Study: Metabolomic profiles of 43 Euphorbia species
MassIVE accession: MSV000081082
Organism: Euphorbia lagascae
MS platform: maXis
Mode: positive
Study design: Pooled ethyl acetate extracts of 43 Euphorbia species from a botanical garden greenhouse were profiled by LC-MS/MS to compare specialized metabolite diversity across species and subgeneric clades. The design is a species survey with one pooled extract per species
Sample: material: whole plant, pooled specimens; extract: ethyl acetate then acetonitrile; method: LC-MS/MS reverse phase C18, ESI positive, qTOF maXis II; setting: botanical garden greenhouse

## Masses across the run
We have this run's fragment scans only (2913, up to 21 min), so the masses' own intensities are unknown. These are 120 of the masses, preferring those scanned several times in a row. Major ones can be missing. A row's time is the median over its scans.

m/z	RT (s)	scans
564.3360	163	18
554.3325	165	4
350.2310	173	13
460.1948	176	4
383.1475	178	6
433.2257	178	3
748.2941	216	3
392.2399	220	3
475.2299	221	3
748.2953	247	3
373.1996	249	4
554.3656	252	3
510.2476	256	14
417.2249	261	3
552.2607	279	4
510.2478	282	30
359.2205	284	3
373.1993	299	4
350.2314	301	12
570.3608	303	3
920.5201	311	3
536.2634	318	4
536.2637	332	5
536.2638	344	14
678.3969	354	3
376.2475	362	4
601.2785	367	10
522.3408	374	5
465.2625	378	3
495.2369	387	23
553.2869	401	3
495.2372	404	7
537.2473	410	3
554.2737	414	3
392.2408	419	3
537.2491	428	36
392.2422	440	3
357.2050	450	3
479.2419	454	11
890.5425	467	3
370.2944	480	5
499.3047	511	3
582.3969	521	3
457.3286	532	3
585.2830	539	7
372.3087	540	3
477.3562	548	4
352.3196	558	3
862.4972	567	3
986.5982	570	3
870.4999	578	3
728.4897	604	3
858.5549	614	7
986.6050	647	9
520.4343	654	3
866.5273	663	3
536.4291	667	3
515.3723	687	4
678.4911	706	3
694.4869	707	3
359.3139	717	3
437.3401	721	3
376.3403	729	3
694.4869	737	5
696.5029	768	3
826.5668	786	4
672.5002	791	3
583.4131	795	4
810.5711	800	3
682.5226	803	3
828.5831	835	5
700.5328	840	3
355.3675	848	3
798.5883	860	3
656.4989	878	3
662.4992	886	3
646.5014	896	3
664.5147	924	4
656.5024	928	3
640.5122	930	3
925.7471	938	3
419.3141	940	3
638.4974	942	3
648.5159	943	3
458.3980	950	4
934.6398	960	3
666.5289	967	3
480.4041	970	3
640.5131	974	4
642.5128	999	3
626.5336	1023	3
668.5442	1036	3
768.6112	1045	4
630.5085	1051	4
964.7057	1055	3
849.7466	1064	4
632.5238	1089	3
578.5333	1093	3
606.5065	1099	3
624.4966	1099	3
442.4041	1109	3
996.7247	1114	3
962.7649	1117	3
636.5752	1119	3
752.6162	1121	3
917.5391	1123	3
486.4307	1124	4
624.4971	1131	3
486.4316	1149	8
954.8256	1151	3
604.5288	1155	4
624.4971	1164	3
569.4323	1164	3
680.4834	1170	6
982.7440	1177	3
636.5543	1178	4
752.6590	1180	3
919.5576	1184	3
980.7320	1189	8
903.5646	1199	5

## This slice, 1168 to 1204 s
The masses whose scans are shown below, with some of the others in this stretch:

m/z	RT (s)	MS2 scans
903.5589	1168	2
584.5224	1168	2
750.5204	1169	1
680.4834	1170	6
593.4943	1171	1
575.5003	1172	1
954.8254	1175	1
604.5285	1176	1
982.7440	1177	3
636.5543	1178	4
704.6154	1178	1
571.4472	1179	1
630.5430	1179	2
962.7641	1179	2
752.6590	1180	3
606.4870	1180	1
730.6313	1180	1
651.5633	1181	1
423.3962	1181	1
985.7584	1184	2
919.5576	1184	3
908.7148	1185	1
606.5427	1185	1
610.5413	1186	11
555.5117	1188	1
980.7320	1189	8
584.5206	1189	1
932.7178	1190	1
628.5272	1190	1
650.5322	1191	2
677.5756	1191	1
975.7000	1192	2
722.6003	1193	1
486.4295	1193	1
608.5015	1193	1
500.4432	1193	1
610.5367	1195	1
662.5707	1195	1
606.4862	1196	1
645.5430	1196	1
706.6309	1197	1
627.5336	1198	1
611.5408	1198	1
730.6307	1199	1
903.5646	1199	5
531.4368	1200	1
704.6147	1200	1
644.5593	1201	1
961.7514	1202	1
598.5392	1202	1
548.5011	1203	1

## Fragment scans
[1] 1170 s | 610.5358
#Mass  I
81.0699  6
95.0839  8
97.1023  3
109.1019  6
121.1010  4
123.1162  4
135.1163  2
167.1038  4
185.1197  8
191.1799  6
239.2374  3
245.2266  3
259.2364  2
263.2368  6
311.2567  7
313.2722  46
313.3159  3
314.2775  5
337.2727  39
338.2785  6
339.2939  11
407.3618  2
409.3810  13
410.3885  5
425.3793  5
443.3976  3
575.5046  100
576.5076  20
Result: The ion is C37H72NO5+.

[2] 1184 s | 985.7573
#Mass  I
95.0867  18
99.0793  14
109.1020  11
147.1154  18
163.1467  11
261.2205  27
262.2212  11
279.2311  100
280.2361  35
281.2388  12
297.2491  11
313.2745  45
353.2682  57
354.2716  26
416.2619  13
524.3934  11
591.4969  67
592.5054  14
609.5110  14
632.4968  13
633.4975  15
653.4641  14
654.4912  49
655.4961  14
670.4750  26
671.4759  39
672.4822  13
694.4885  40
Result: Small ions: 163.1467 C12H19+.

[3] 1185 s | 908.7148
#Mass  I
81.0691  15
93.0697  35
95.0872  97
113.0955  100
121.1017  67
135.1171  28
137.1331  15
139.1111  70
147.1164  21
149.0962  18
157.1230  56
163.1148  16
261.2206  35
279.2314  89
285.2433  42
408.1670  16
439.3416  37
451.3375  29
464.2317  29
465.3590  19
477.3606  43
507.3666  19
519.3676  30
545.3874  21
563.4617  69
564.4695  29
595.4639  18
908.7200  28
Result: Small ions: 139.1111 C9H15O+, 113.0955 C7H13O+, 93.0697 C7H9+, 81.0691 C6H9+.

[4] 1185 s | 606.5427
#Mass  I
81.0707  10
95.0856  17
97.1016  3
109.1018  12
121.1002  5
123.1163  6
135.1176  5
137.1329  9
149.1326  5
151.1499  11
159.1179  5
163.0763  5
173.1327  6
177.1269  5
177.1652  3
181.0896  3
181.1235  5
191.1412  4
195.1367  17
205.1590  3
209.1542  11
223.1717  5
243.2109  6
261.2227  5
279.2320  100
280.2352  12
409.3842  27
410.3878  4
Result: Small ions: 123.1163 C9H15+, 95.0856 C7H11+.

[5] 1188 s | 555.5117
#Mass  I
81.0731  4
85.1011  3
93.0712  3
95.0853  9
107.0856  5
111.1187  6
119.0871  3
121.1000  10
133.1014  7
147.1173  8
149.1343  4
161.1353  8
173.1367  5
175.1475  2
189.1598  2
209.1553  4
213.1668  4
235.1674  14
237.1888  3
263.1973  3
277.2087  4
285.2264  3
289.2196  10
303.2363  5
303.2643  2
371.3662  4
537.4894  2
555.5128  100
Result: A weak lead: FA 38:5, C38H66O2, [M+H]+.

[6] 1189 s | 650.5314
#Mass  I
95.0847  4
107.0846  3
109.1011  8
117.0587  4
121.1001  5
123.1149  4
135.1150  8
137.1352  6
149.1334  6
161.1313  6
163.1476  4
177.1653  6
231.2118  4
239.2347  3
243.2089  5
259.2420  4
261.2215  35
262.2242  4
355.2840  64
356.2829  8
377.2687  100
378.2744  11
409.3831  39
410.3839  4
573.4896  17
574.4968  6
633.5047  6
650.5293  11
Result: Small ions: 109.1011 C8H13+.

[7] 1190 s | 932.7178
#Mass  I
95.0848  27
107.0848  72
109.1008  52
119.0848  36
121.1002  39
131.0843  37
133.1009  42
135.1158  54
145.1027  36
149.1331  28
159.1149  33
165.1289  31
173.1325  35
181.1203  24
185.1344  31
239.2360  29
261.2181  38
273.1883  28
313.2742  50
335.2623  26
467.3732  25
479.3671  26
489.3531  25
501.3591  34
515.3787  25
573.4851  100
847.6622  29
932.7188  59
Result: Small ions: 159.1149 C12H15+, 131.0843 C10H11+, 119.0848 C9H11+, 109.1008 C8H13+, 107.0848 C8H11+, 95.0848 C7H11+.

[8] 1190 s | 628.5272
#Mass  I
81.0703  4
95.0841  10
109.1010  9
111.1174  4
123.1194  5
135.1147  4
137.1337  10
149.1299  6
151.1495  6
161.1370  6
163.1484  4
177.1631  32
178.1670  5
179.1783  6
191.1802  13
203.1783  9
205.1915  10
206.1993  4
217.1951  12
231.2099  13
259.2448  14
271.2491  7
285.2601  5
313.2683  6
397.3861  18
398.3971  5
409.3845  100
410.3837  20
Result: Small ions: 109.1010 C8H13+, 95.0841 C7H11+.

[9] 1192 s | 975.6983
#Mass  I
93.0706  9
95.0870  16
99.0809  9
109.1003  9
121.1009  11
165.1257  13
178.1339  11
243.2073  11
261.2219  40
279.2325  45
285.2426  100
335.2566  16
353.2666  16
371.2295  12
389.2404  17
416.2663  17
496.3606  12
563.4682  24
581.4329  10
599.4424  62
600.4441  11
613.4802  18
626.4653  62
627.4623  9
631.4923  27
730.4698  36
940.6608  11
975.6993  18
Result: Losses from the precursor: H2O + NH3 to 940.6608. Small ions: 109.1003 C8H13+.

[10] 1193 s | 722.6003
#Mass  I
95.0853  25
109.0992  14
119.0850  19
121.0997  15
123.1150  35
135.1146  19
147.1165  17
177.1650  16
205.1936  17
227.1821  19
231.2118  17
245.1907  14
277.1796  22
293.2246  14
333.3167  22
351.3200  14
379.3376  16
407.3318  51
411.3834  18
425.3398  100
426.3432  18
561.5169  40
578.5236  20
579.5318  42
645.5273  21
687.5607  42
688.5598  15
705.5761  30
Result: Losses from the precursor: H2O + NH3 to 687.5607. Small ions: 123.1150 C9H15+, 119.0850 C9H11+, 95.0853 C7H11+.

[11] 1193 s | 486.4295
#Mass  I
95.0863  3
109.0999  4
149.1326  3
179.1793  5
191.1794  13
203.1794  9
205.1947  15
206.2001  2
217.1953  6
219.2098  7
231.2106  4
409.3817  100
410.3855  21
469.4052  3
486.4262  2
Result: Formula candidates: C32H56NO2+ 0.79. The first would be C32H55NO2 as [M+H]+. If C32H56NO2+: peaks explained: 409.3817 C30H49+, 219.2098 C16H27+, 109.0999 C8H13+.

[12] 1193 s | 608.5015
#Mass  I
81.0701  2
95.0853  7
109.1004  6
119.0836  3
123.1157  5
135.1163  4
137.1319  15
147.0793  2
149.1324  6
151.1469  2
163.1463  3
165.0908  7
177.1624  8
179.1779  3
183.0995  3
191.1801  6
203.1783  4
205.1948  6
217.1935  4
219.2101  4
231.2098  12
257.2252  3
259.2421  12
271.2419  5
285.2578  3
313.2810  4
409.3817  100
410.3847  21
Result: C40H66NO3+; most likely C40H62O3 as [M+NH4]+. No structure assigned. Likely class: Prenol lipids.
Annotated peaks:
- m/z 95.0853 C7H11+
- m/z 109.1004 C8H13+
- m/z 123.1157 C9H15+
- m/z 137.1319 C10H17+
- m/z 177.1624 C13H21+
- m/z 231.2098 C17H27+
- m/z 409.3817 C30H49+ loss of C10H17NO3

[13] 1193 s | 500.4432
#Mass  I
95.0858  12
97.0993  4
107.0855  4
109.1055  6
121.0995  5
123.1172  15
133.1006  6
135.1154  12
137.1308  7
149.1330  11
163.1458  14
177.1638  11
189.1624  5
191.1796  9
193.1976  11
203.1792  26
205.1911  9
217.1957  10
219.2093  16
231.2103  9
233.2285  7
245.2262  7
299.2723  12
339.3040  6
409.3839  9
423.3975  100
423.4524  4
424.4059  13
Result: Small ions: 137.1308 C10H17+. Formula candidates: C33H58NO2+ 0.36.

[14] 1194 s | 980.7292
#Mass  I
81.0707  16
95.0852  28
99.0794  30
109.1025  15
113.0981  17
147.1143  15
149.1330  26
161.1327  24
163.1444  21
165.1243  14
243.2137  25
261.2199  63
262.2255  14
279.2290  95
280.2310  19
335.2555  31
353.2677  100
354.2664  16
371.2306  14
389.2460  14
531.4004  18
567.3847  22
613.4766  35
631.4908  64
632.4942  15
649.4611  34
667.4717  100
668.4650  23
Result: Small ions: 95.0852 C7H11+.

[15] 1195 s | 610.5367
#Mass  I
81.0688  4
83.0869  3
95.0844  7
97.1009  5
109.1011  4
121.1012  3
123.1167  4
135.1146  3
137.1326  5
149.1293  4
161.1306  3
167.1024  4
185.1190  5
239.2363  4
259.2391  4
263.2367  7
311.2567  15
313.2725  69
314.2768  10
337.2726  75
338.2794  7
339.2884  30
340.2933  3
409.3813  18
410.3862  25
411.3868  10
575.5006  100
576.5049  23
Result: DG 34:2, C37H68O5, [M+NH4]+; diacylglycerol by its class-specific fragments.
Annotated peaks:
- m/z 95.0844 C7H11+
- m/z 97.1009 C7H13+
- m/z 259.2391 C19H31+
- m/z 311.2567 C19H35O3+
- m/z 313.2725 C19H37O3+
- m/z 337.2726 C21H37O3+
- m/z 339.2884 C21H39O3+
- m/z 575.5006 C37H67O4+ loss of H2O + NH3

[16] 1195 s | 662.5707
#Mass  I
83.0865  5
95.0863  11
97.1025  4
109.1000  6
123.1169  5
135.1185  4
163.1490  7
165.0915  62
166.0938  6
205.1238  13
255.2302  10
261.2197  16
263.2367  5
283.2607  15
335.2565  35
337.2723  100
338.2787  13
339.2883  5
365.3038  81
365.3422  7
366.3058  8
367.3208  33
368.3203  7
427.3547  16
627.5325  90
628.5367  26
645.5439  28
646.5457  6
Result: Lipid: DG 38:4 (C41H72O5, [M+NH4]+).
Annotated peaks:
- m/z 109.1000 C8H13+
- m/z 123.1169 C9H15+
- m/z 255.2302 C16H31O2+
- m/z 261.2197 C18H29O+
- m/z 283.2607 C18H35O2+
- m/z 335.2565 C21H35O3+
- m/z 337.2723 C21H37O3+
- m/z 339.2883 C21H39O3+
- m/z 365.3038 C23H41O3+
- m/z 627.5325 C41H71O4+ loss of H2O + NH3
- m/z 645.5439 C41H73O5+ loss of NH3

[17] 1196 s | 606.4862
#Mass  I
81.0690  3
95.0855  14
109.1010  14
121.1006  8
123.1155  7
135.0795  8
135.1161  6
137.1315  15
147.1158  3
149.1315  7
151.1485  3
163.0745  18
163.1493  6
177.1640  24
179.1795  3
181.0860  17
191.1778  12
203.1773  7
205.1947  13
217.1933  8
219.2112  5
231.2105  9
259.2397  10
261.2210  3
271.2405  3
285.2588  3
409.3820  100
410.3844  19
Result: C40H64NO3+; most likely C40H60O3 as [M+NH4]+. No structure assigned. Likely class: Prenol lipids.
Annotated peaks:
- m/z 95.0855 C7H11+
- m/z 109.1010 C8H13+
- m/z 123.1155 C9H15+
- m/z 135.0795 C9H11O+
- m/z 137.1315 C10H17+
- m/z 163.0745 C10H11O2+
- m/z 191.1778 C14H23+
- m/z 203.1773 C15H23+
- m/z 205.1947 C15H25+
- m/z 217.1933 C16H25+
- m/z 259.2397 C19H31+
- m/z 409.3820 C30H49+ loss of C10H15NO3

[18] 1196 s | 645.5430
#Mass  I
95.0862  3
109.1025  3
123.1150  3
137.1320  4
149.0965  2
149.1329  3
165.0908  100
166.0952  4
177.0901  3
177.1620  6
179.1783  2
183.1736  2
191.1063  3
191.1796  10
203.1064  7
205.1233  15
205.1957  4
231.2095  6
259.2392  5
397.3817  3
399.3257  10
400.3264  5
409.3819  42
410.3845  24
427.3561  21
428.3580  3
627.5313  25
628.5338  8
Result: Comes out with scan 16, and together they fit one molecule, C41H72O5, as [M+NH4]+ there and [M+H]+ here. So this ion is probably C41H73O5+.

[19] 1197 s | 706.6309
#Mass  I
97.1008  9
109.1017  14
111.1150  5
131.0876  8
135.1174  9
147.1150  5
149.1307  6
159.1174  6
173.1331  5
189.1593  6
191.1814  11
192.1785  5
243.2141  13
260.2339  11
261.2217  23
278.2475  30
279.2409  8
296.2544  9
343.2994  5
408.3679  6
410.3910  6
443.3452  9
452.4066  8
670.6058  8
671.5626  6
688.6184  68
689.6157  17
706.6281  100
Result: Likely the lipid Cer 44:3;O4 (C44H83NO5, [M+H]+).

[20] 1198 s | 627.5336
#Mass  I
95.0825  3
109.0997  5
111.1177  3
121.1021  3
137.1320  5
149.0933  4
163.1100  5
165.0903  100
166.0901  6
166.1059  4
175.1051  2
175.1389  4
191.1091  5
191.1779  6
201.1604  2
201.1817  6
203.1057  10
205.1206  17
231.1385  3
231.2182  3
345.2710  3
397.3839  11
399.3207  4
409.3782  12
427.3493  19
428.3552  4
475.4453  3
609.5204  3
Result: Appears at about the same time as scan 16, and together they fit one molecule, C41H72O5, as [M+NH4]+ there and [M+H-H2O]+ here. So this ion is probably C41H71O4+.
Annotated peaks:
- m/z 109.0997 C8H13+
- m/z 137.1320 C10H17+
- m/z 163.1100 C11H15O+
- m/z 165.0903 C10H13O2+
- m/z 191.1779 C14H23+
- m/z 203.1057 C13H15O2+
- m/z 205.1206 C13H17O2+
- m/z 409.3782 C30H49+

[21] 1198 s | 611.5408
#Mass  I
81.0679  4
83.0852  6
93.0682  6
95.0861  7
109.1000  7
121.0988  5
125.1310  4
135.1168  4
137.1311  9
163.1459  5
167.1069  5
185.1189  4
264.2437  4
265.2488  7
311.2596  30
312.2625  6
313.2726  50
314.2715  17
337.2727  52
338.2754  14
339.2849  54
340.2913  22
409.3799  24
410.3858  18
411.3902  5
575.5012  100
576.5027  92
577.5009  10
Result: The ion is C37H72NO5+. Likely class: Glycerolipids. What was isolated is the M+1 isotope of that ion.

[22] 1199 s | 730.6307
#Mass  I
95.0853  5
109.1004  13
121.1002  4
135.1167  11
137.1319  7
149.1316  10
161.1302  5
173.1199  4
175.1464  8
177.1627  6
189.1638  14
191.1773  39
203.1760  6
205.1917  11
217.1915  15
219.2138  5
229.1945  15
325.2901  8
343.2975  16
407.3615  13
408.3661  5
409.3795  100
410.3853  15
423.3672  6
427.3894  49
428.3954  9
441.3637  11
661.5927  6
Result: Tentative composition C46H84NO5+.
Annotated peaks:
- m/z 95.0853 C7H11+
- m/z 109.1004 C8H13+
- m/z 137.1319 C10H17+
- m/z 175.1464 C13H19+
- m/z 177.1627 C13H21+
- m/z 191.1773 C14H23+
- m/z 229.1945 C17H25+
- m/z 343.2975 C24H39O+
- m/z 409.3795 C30H49+
- m/z 427.3894 C30H51O+

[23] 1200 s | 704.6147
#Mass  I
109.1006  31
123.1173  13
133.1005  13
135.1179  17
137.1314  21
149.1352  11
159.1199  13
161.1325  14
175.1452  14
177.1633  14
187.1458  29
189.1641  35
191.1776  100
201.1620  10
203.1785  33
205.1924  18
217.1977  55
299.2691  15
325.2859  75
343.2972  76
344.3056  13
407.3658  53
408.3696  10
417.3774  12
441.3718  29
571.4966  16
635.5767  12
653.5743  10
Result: C44H82NO5+; most likely C44H78O5 as [M+NH4]+. No structure assigned.
Annotated peaks:
- m/z 109.1006 C8H13+
- m/z 137.1314 C10H17+
- m/z 177.1633 C13H21+
- m/z 187.1458 C14H19+
- m/z 191.1776 C14H23+
- m/z 201.1620 C15H21+
- m/z 203.1785 C15H23+
- m/z 205.1924 C15H25+
- m/z 325.2859 C24H37+
- m/z 343.2972 C24H39O+
- m/z 344.3056 C24H40O+•

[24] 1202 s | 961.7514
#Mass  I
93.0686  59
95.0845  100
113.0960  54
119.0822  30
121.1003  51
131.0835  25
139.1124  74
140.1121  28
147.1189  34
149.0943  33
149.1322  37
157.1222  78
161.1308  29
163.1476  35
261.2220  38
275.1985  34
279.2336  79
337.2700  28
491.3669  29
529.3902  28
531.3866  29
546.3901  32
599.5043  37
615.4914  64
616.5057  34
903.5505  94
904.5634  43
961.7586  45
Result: Small ions: 163.1476 C12H19+, 113.0960 C7H13O+, 95.0845 C7H11+, 93.0686 C7H9+.

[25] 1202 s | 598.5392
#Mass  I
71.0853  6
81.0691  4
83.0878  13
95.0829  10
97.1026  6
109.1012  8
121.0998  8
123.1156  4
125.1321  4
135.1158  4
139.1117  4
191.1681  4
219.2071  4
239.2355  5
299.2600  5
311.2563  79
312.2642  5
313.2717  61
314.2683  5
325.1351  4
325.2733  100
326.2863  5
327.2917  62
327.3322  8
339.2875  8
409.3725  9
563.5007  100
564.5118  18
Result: The ion is C36H72NO5+. Likely class: Glycerolipids.
Annotated peaks:
- m/z 71.0853 C5H11+
- m/z 81.0691 C6H9+
- m/z 109.1012 C8H13+
- m/z 125.1321 C9H17+
- m/z 239.2355 C16H31O+
- m/z 311.2563 C19H35O3+
- m/z 313.2717 C19H37O3+
- m/z 314.2683 C18H36NO3+
- m/z 325.2733 C23H35N+•
- m/z 339.2875 C21H39O3+
- m/z 563.5007 C36H67O4+ loss of H2O + NH3

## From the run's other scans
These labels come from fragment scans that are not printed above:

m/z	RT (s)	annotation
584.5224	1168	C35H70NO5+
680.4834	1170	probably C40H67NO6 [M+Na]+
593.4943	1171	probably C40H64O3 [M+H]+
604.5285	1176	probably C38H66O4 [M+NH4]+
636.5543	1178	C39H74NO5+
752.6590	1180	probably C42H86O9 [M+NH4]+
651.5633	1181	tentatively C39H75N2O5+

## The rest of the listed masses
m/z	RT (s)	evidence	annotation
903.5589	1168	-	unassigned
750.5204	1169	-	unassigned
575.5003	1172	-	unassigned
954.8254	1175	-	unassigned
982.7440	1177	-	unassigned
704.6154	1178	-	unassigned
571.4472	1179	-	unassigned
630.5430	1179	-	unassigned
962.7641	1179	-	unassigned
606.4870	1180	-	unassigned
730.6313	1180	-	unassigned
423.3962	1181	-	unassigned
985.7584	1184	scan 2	unassigned
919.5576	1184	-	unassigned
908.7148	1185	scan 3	unassigned
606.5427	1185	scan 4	unassigned
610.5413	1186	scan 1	probably C37H72NO5+
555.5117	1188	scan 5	tentatively FA 38:5, C38H66O2 [M+H]+
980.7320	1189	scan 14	unassigned
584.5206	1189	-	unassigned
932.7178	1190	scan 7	unassigned
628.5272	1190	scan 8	unassigned
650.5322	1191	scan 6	unassigned
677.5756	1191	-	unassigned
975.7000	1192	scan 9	unassigned
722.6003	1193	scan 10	unassigned
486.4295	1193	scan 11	unassigned
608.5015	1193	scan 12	probably C40H62O3 [M+NH4]+
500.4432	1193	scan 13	unassigned
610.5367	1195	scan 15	DG 34:2, C37H68O5 [M+NH4]+
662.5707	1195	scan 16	DG 38:4, C41H72O5 [M+NH4]+
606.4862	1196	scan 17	probably C40H60O3 [M+NH4]+
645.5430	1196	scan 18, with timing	probably [M+H]+ of the molecule that gives 662.5707 (DG 38:4)
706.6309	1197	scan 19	likely Cer 44:3;O4, C44H83NO5 [M+H]+
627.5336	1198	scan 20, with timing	probably [M+H-H2O]+ of the molecule that gives 662.5707 (DG 38:4)
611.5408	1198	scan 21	perhaps an isotope peak of C37H72NO5+
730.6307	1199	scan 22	tentatively C46H84NO5+
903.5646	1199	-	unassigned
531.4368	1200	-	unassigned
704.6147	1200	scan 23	probably C44H78O5 [M+NH4]+
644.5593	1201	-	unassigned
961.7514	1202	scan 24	unassigned
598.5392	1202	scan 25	C36H72NO5+
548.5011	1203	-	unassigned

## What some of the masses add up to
- At 1195 s, 3 masses probably come from one molecule, DG 38:4 (C41H72O5): 662.5707 [M+NH4]+, 645.5430 [M+H]+ and 627.5336 [M+H-H2O]+.